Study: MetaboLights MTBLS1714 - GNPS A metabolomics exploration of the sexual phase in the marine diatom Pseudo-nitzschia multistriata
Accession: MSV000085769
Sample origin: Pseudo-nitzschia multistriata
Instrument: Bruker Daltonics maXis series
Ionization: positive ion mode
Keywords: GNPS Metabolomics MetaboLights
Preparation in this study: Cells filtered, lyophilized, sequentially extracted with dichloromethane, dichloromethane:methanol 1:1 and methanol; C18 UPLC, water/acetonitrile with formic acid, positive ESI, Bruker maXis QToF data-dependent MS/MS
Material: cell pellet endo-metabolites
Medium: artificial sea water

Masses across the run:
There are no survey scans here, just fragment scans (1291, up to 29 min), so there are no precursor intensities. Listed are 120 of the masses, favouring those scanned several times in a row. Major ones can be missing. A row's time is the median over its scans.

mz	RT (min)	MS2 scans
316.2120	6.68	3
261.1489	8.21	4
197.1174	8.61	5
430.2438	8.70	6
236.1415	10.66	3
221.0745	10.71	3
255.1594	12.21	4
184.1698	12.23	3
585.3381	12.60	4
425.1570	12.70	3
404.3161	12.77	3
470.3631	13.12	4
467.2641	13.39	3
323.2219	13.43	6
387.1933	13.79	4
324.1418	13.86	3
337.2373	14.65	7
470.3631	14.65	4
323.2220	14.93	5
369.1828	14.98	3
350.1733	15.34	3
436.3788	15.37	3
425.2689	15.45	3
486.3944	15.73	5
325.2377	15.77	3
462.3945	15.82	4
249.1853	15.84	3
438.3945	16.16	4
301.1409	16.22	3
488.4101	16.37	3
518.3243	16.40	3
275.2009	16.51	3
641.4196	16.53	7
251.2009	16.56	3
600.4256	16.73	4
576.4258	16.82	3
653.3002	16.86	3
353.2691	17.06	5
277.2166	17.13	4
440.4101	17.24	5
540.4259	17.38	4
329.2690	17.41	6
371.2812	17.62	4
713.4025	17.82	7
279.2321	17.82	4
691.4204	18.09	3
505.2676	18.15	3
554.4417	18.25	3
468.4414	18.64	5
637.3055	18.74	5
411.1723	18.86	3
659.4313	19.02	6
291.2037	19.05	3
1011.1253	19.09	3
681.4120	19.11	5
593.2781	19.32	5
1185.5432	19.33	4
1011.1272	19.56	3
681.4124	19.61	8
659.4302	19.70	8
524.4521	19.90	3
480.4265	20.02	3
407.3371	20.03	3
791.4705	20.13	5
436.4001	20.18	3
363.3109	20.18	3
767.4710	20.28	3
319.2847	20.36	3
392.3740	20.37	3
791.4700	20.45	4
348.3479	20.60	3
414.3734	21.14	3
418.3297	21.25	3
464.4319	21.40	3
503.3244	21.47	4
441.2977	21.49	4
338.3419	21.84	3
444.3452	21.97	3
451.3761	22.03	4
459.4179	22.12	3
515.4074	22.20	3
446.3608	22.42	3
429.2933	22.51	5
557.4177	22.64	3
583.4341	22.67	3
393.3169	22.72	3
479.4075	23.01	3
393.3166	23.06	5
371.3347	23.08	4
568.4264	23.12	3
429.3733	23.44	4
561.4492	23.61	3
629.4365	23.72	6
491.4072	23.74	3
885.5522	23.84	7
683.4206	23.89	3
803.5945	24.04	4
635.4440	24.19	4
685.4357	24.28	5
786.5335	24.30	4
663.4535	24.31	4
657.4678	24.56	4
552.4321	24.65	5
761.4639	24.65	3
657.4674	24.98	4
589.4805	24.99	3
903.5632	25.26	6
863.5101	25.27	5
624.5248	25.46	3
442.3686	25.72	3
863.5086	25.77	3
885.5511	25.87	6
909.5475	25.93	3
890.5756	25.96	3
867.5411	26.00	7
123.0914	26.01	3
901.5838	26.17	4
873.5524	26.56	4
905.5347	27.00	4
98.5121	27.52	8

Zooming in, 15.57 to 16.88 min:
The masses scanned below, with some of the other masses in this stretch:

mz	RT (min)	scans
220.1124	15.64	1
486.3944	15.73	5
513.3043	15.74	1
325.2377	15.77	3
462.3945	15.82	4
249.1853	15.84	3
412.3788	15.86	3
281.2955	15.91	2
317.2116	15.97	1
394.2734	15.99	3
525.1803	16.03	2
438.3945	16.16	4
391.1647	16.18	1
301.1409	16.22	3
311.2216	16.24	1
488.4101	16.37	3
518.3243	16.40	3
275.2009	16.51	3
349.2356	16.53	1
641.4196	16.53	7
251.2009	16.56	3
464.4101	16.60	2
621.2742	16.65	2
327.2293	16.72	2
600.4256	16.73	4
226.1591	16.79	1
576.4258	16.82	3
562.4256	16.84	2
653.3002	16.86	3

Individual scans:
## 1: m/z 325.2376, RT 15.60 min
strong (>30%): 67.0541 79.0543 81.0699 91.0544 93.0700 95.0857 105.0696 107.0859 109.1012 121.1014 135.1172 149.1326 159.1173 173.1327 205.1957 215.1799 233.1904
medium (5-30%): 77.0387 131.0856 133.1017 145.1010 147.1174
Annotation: Likely the lipid MG 16:3 (C19H32O4, [M+H]+).
Peaks: 233.1904 C16H25O+ (loss of C3H8O3) | 215.1799 C16H23+ | 205.1957 C15H25+ | 173.1327 C13H17+ | 159.1173 C12H15+ | 149.1326 C11H17+ | 147.1174 C11H15+ | 145.1010 C11H13+ | 135.1172 C10H15+ | 133.1017 C10H13+ | 131.0856 C10H11+ | 121.1014 C9H13+ | 109.1012 C8H13+ | 107.0859 C8H11+ | 105.0696 C8H9+ | 95.0857 C7H11+ | 93.0700 C7H9+ | 91.0544 C7H7+ | 81.0699 C6H9+ | 79.0543 C6H7+ | 77.0387 C6H5+ | 67.0541 C5H7+

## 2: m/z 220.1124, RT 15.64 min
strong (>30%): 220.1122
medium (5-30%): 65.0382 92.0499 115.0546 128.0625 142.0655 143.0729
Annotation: Likely N-phenyl-2H-naphthalen-1-imine, C1=Cc2ccccc2C(=Nc2ccccc2)C1 (C16H13N, [M+H]+). Likely class: Naphthalenes.
Chance of each structure for C16H13N [M+H]+: N-phenyl-2H-naphthalen-1-imine, C1=Cc2ccccc2C(=Nc2ccccc2)C1: 0.71 | N-phenyl-1H-naphthalen-2-imine, C1=Cc2ccccc2CC1=Nc1ccccc1: 0.06 | something else: 0.23
Peaks: 220.1122 precursor | 143.0729 C10H9N+• | 142.0655 C10H8N+ (loss of C6H6) | 128.0625 C10H8+• | 115.0546 C9H7+ | 92.0499 C6H6N+ | 65.0382 C5H5+

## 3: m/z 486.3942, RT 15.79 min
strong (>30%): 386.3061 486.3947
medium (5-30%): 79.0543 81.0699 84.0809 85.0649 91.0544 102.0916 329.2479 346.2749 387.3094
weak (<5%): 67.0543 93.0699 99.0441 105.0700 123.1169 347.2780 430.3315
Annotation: Ion C31H52NO3+, likely [M+H]+ of C31H51NO3; structure open.
Chance of each structure for C31H51NO3 [M+H]+: CCC=CCC=CCC=CCC=CCC=CCCCC(=O)OCCN1C(C)(C)CC(O)CC1(C)C (in silico): 0.19 | something else: 0.81
Peaks: 486.3947 precursor | 430.3315 C27H44NO3+ (loss of C4H8) | 386.3061 C25H40NO2+ | 346.2749 C22H36NO2+ | 329.2479 C22H33O2+ | 123.1169 C9H15+ | 105.0700 C8H9+ | 102.0916 C5H12NO+ | 99.0441 C5H7O2+ | 93.0699 C7H9+ | 91.0544 C7H7+ | 85.0649 C5H9O+ | 84.0809 C5H10N+ | 81.0699 C6H9+ | 79.0543 C6H7+ | 67.0543 C5H7+

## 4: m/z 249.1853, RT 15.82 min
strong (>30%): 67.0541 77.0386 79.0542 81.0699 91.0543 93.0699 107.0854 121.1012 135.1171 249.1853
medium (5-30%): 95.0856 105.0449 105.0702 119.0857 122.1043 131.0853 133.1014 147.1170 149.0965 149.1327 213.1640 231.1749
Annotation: The ion is C16H25O2+.
Peaks: 249.1853 precursor | 231.1749 C16H23O+ (loss of H2O) | 213.1640 C16H21+ (loss of 2 H2O) | 149.1327 C11H17+ | 149.0965 C10H13O+ | 147.1170 C11H15+ | 135.1171 C10H15+ | 133.1014 C10H13+ | 131.0853 C10H11+ | 121.1012 C9H13+ | 119.0857 C9H11+ | 107.0854 C8H11+ | 105.0702 C8H9+ | 95.0856 C7H11+ | 93.0699 C7H9+ | 91.0543 C7H7+ | 81.0699 C6H9+ | 79.0542 C6H7+ | 77.0386 C6H5+ | 67.0541 C5H7+

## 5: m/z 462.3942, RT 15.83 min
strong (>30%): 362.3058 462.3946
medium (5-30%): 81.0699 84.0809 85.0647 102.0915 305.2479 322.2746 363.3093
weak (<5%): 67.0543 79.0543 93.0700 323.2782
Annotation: Tentative composition C29H52NO3+.
Chance of each structure for C29H51NO3 [M+H]+: CCC=CCC=CCC=CCCCCCCCC(=O)OCCN1C(C)(C)CC(O)CC1(C)C (in silico): 0.16 | something else: 0.84
Peaks: 462.3946 precursor | 362.3058 C23H40NO2+ | 322.2746 C20H36NO2+ | 305.2479 C20H33O2+ | 102.0915 C5H12NO+ | 93.0700 C7H9+ | 85.0647 C5H9O+ | 84.0809 C5H10N+ | 81.0699 C6H9+ | 79.0543 C6H7+ | 67.0543 C5H7+

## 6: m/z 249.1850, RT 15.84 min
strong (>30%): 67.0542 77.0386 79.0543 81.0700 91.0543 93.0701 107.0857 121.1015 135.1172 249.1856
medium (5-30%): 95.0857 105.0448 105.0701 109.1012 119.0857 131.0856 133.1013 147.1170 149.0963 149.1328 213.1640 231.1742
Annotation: The ion is C16H25O2+.
Peaks: 249.1856 precursor | 231.1742 C16H23O+ (loss of H2O) | 213.1640 C16H21+ (loss of 2 H2O) | 149.1328 C11H17+ | 149.0963 C10H13O+ | 147.1170 C11H15+ | 135.1172 C10H15+ | 133.1013 C10H13+ | 131.0856 C10H11+ | 121.1015 C9H13+ | 119.0857 C9H11+ | 109.1012 C8H13+ | 107.0857 C8H11+ | 105.0701 C8H9+ | 95.0857 C7H11+ | 93.0701 C7H9+ | 91.0543 C7H7+ | 81.0700 C6H9+ | 79.0543 C6H7+ | 77.0386 C6H5+ | 67.0542 C5H7+

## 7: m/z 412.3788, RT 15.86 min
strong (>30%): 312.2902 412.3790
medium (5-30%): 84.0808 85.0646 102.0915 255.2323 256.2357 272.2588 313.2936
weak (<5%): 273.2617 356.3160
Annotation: Ion C25H50NO3+, likely [M+H]+ of C25H49NO3; structure open. Likely class: Fatty Acyls.
Chance of each structure for C25H49NO3 [M+H]+: CCCCCCCCCCCCCC(=O)OCCN1C(C)(C)CC(O)CC1(C)C (in silico): 0.18 | something else: 0.82
Peaks: 412.3790 precursor | 356.3160 C21H42NO3+ (loss of C4H8) | 312.2902 C19H38NO2+ | 272.2588 C16H34NO2+ | 255.2323 C16H31O2+ | 102.0915 C5H12NO+ | 85.0646 C5H9O+ | 84.0808 C5H10N+

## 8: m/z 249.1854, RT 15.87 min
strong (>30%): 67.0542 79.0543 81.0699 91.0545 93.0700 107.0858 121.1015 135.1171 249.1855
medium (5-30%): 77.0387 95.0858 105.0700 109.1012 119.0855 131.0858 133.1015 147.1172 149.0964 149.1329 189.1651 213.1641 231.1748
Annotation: The ion is C16H25O2+.
Peaks: 249.1855 precursor | 231.1748 C16H23O+ (loss of H2O) | 213.1641 C16H21+ (loss of 2 H2O) | 149.1329 C11H17+ | 149.0964 C10H13O+ | 147.1172 C11H15+ | 135.1171 C10H15+ | 133.1015 C10H13+ | 131.0858 C10H11+ | 121.1015 C9H13+ | 119.0855 C9H11+ | 109.1012 C8H13+ | 107.0858 C8H11+ | 105.0700 C8H9+ | 95.0858 C7H11+ | 93.0700 C7H9+ | 91.0545 C7H7+ | 81.0699 C6H9+ | 79.0543 C6H7+ | 77.0387 C6H5+ | 67.0542 C5H7+

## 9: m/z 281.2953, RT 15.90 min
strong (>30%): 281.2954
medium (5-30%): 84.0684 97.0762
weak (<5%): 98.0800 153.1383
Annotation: Ion C18H37N2+, likely [M+H]+ of C18H36N2; structure open.
Chance of each structure for C18H36N2 [M+H]+: 2-pentadecyl-4,5-dihydro-1H-imidazole, CCCCCCCCCCCCCCCC1=NCCN1: 0.48 | something else: 0.52
Peaks: 281.2954 precursor | 153.1383 C9H17N2+ | 97.0762 C5H9N2+

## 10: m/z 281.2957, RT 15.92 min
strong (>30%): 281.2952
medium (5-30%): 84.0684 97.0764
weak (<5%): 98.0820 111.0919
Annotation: Ion C18H37N2+, likely [M+H]+ of C18H36N2; structure open.
Chance of each structure for C18H36N2 [M+H]+: 2-pentadecyl-4,5-dihydro-1H-imidazole, CCCCCCCCCCCCCCCC1=NCCN1: 0.48 | something else: 0.52
Peaks: 281.2952 precursor | 111.0919 C6H11N2+ | 97.0764 C5H9N2+

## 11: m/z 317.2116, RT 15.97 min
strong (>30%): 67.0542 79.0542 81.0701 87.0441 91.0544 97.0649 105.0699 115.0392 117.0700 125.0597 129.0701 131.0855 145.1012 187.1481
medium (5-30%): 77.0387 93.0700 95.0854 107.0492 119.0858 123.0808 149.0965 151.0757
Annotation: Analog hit: Nandrolone | CC12CCC3C4CCC(=O)C=C4CCC3C1CCC2O | [M+H]+ | delta +42.0106 | +C2H2O. Likely C20H28O3, observed as [M+H]+. The link is tentative.
Peaks: 187.1481 C14H19+ | 151.0757 C9H11O2+ | 149.0965 C10H13O+ | 145.1012 C11H13+ | 131.0855 C10H11+ | 129.0701 C10H9+ | 125.0597 C7H9O2+ | 123.0808 C8H11O+ | 119.0858 C9H11+ | 117.0700 C9H9+ | 107.0492 C7H7O+ | 105.0699 C8H9+ | 97.0649 C6H9O+ | 95.0854 C7H11+ | 93.0700 C7H9+ | 91.0544 C7H7+ | 81.0701 C6H9+ | 79.0542 C6H7+ | 77.0387 C6H5+ | 67.0542 C5H7+

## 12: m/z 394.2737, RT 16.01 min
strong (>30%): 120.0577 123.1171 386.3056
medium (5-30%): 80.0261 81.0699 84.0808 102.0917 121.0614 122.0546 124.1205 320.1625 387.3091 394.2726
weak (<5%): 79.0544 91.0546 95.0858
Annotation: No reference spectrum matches. Formula: undetermined. Low-mass fragments fit 123.1171 C9H15+, 102.0917 C5H12NO+, 84.0808 C5H10N+, 81.0699 C6H9+.

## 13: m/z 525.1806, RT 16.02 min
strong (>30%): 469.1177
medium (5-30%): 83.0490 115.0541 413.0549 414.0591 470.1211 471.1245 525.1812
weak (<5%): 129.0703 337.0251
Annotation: Tentative composition C25H35O8P2+. A better scan would help confirm this.
Chance of each structure for C25H34O8P2 [M+H]+: CC(C)(C)c1ccc(OP2(=O)OCC3(CO2)COP(=O)(Oc2ccc(C(C)(C)C)cc2)OC3)cc1 (in silico): 0.08 | CC(C)(C)c1ccccc1OP1(=O)OCC2(CO1)COP(=O)(Oc1ccccc1C(C)(C)C)OC2 (in silico): 0.03 | something else: 0.89
Peaks: 525.1812 precursor | 469.1177 C21H27O8P2+ (loss of C4H8) | 413.0549 C17H19O8P2+ | 337.0251 C11H15O8P2+ | 129.0703 C10H9+ | 115.0541 C9H7+ | 83.0490 C5H7O+

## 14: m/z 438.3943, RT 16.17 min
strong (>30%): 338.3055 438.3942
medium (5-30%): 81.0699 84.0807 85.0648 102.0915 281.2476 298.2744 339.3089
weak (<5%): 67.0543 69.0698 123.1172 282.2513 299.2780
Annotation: Ion C27H52NO3+, likely [M+H]+ of C27H51NO3; structure open.
Peaks: 438.3942 precursor | 338.3055 C21H40NO2+ | 298.2744 C18H36NO2+ | 281.2476 C18H33O2+ | 123.1172 C9H15+ | 102.0915 C5H12NO+ | 85.0648 C5H9O+ | 84.0807 C5H10N+ | 81.0699 C6H9+ | 69.0698 C5H9+ | 67.0543 C5H7+

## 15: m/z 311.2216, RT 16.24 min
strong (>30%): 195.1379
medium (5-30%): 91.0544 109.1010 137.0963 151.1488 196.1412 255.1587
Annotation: Ion C18H31O4+, likely [M+H]+ of C18H30O4; structure open.
Peaks: 255.1587 C14H23O4+ (loss of C4H8) | 195.1379 C12H19O2+ | 151.1488 C11H19+ | 137.0963 C9H13O+ | 109.1010 C8H13+ | 91.0544 C7H7+

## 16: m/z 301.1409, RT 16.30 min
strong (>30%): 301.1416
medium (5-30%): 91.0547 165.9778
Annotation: The ion is C16H22NaO4+. Another ion of the same compound would help confirm this.

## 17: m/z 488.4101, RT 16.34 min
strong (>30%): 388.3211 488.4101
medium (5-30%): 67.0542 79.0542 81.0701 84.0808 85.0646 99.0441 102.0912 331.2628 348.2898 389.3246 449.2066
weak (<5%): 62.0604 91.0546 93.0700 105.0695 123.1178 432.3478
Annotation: Tentative composition C31H54NO3+.
Peaks: 488.4101 precursor | 432.3478 C27H46NO3+ (loss of C4H8) | 388.3211 C25H42NO2+ | 348.2898 C22H38NO2+ | 331.2628 C22H35O2+ | 123.1178 C9H15+ | 105.0695 C8H9+ | 102.0912 C5H12NO+ | 99.0441 C5H7O2+ | 93.0700 C7H9+ | 91.0546 C7H7+ | 85.0646 C5H9O+ | 84.0808 C5H10N+ | 81.0701 C6H9+ | 79.0542 C6H7+ | 67.0542 C5H7+ | 62.0604 C2H8NO+

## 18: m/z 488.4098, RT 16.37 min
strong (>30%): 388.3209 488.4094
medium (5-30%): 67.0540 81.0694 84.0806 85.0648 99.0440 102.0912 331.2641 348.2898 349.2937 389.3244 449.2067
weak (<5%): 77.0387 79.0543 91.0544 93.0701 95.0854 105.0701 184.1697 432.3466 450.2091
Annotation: Tentative composition C31H54NO3+.
Chance of each structure for C31H53NO3 [M+H]+: CCCCCC=CCC=CCC=CCC=CCCCC(=O)OCCN1C(C)(C)CC(O)CC1(C)C (in silico): 0.15 | something else: 0.85
Peaks: 488.4094 precursor | 432.3466 C27H46NO3+ (loss of C4H8) | 388.3209 C25H42NO2+ | 348.2898 C22H38NO2+ | 331.2641 C22H35O2+ | 184.1697 C11H22NO+ | 105.0701 C8H9+ | 102.0912 C5H12NO+ | 99.0440 C5H7O2+ | 95.0854 C7H11+ | 93.0701 C7H9+ | 91.0544 C7H7+ | 85.0648 C5H9O+ | 84.0806 C5H10N+ | 81.0694 C6H9+ | 79.0543 C6H7+ | 77.0387 C6H5+ | 67.0540 C5H7+

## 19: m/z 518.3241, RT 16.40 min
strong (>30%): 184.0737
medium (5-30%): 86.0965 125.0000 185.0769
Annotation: Ion C26H49NO7P+, likely [M+H]+ of C26H48NO7P; structure open. Likely class: Glycerophospholipids.
Peaks: 184.0737 C5H15NO4P+ | 125.0000 C2H6O4P+ | 86.0965 C5H12N+

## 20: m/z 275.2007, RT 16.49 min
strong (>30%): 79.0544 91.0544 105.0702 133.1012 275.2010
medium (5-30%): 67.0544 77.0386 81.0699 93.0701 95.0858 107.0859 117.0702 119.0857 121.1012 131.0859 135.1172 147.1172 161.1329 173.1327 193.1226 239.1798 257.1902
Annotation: The ion is C18H27O2+. Likely class: Fatty Acyls.
Peaks: 275.2010 precursor | 257.1902 C18H25O+ (loss of H2O) | 239.1798 C18H23+ (loss of 2 H2O) | 193.1226 C12H17O2+ (loss of C6H10) | 173.1327 C13H17+ | 161.1329 C12H17+ | 147.1172 C11H15+ | 135.1172 C10H15+ | 133.1012 C10H13+ | 131.0859 C10H11+ | 121.1012 C9H13+ | 119.0857 C9H11+ | 117.0702 C9H9+ | 107.0859 C8H11+ | 105.0702 C8H9+ | 95.0858 C7H11+ | 93.0701 C7H9+ | 91.0544 C7H7+ | 81.0699 C6H9+ | 79.0544 C6H7+ | 77.0386 C6H5+ | 67.0544 C5H7+

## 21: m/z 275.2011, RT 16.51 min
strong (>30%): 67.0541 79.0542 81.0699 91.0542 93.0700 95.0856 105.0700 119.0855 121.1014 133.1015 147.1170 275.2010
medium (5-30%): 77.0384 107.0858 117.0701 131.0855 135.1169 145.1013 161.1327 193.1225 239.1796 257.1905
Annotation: The ion is C18H27O2+.
Peaks: 275.2010 precursor | 257.1905 C18H25O+ (loss of H2O) | 239.1796 C18H23+ (loss of 2 H2O) | 193.1225 C12H17O2+ (loss of C6H10) | 161.1327 C12H17+ | 147.1170 C11H15+ | 145.1013 C11H13+ | 135.1169 C10H15+ | 133.1015 C10H13+ | 131.0855 C10H11+ | 121.1014 C9H13+ | 119.0855 C9H11+ | 117.0701 C9H9+ | 107.0858 C8H11+ | 105.0700 C8H9+ | 95.0856 C7H11+ | 93.0700 C7H9+ | 91.0542 C7H7+ | 81.0699 C6H9+ | 79.0542 C6H7+ | 77.0384 C6H5+ | 67.0541 C5H7+

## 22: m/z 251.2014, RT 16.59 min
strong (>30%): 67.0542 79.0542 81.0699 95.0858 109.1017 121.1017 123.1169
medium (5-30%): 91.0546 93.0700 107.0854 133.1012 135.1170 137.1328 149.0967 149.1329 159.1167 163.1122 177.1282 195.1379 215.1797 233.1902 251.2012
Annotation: The ion is C16H27O2+.
Peaks: 251.2012 precursor | 233.1902 C16H25O+ (loss of H2O) | 215.1797 C16H23+ (loss of 2 H2O) | 195.1379 C12H19O2+ (loss of C4H8) | 177.1282 C12H17O+ (loss of C4H10O) | 163.1122 C11H15O+ (loss of C5H12O) | 149.1329 C11H17+ | 149.0967 C10H13O+ | 137.1328 C10H17+ | 135.1170 C10H15+ | 133.1012 C10H13+ | 123.1169 C9H15+ | 121.1017 C9H13+ | 109.1017 C8H13+ | 107.0854 C8H11+ | 95.0858 C7H11+ | 93.0700 C7H9+ | 91.0546 C7H7+ | 81.0699 C6H9+ | 79.0542 C6H7+ | 67.0542 C5H7+

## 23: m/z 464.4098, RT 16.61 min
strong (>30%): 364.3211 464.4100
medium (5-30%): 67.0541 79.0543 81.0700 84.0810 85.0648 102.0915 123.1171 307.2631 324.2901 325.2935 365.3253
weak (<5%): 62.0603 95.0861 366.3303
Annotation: Ion C29H54NO3+, likely [M+H]+ of C29H53NO3; structure open. Likely class: Fatty Acyls.
Chance of each structure for C29H53NO3 [M+H]+: CCCCCC=CCC=CCCCCCCCC(=O)OCCN1C(C)(C)CC(O)CC1(C)C (in silico): 0.20 | something else: 0.80
Peaks: 464.4100 precursor | 364.3211 C23H42NO2+ | 324.2901 C20H38NO2+ | 307.2631 C20H35O2+ | 123.1171 C9H15+ | 102.0915 C5H12NO+ | 95.0861 C7H11+ | 85.0648 C5H9O+ | 84.0810 C5H10N+ | 81.0700 C6H9+ | 79.0543 C6H7+ | 67.0541 C5H7+ | 62.0603 C2H8NO+

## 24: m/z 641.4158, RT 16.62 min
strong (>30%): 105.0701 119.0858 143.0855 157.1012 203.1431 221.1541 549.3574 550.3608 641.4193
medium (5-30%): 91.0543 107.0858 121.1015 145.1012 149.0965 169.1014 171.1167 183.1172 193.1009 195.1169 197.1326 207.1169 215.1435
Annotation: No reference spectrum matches. Ranked ion formulas (unconfirmed): C37H57N2O7+ 0.20. Low-mass fragments fit 171.1167 C13H15+, 169.1014 C13H13+, 157.1012 C12H13+, 149.0965 C10H13O+, 145.1012 C11H13+, 143.0855 C11H11+, 121.1015 C9H13+, 119.0858 C9H11+, 107.0858 C8H11+, 105.0701 C8H9+, 91.0543 C7H7+. Possible markers: 91.0543 (benzyl or tropylium).

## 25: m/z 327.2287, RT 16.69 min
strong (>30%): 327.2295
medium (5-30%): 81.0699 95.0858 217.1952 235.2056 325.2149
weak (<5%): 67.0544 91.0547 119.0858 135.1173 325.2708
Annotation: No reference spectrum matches. Formula: undetermined. Low-mass fragments fit 135.1173 C10H15+, 119.0858 C9H11+, 95.0858 C7H11+, 91.0547 C7H7+, 81.0699 C6H9+, 67.0544 C5H7+. Possible markers: 91.0547 (benzyl or tropylium).

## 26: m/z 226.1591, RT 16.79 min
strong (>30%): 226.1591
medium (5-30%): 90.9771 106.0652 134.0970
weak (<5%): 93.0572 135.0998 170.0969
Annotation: The ion is C16H20N+. Likely class: Benzene and substituted derivatives.
Peaks: 226.1591 precursor | 170.0969 C12H12N+ (loss of C4H8) | 134.0970 C9H12N+ (loss of C7H8) | 106.0652 C7H8N+ | 93.0572 C6H7N+•

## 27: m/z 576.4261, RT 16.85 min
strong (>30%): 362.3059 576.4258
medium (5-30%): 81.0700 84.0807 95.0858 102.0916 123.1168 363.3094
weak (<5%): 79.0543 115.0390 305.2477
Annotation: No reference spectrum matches. Ranked ion formulas (unconfirmed): C34H58NO6+ 0.78. If C34H58NO6+: fragment formulas: 362.3059 C23H40NO2+, 305.2477 C20H33O2+, 123.1168 C9H15+, 115.0390 C5H7O3+, 95.0858 C7H11+, 81.0700 C6H9+, 79.0543 C6H7+.

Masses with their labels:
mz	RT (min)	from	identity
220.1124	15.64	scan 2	likely N-phenyl-2H-naphthalen-1-imine, C16H13N [M+H]+
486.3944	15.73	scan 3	probably C31H51NO3 [M+H]+
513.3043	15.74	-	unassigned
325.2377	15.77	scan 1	likely MG 16:3, C19H32O4 [M+H]+
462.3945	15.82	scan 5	tentatively C29H52NO3+
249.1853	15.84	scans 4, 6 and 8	C16H25O2+
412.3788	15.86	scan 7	probably C25H49NO3 [M+H]+
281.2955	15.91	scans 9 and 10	probably C18H36N2 [M+H]+
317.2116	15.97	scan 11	probably C20H28O3 [M+H]+
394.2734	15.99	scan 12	unassigned
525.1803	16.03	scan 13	tentatively C25H35O8P2+
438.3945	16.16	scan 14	probably C27H51NO3 [M+H]+
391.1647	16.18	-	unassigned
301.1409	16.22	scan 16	probably C16H22NaO4+
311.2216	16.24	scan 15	probably C18H30O4 [M+H]+
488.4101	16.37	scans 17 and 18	tentatively C31H54NO3+
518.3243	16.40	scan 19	probably C26H48NO7P [M+H]+
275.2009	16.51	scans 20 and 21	C18H27O2+
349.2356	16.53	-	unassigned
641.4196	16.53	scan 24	unassigned
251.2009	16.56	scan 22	C16H27O2+
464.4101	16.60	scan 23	probably C29H53NO3 [M+H]+
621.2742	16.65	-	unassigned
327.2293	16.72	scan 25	unassigned
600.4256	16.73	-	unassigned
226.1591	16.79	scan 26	C16H20N+
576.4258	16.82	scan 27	unassigned
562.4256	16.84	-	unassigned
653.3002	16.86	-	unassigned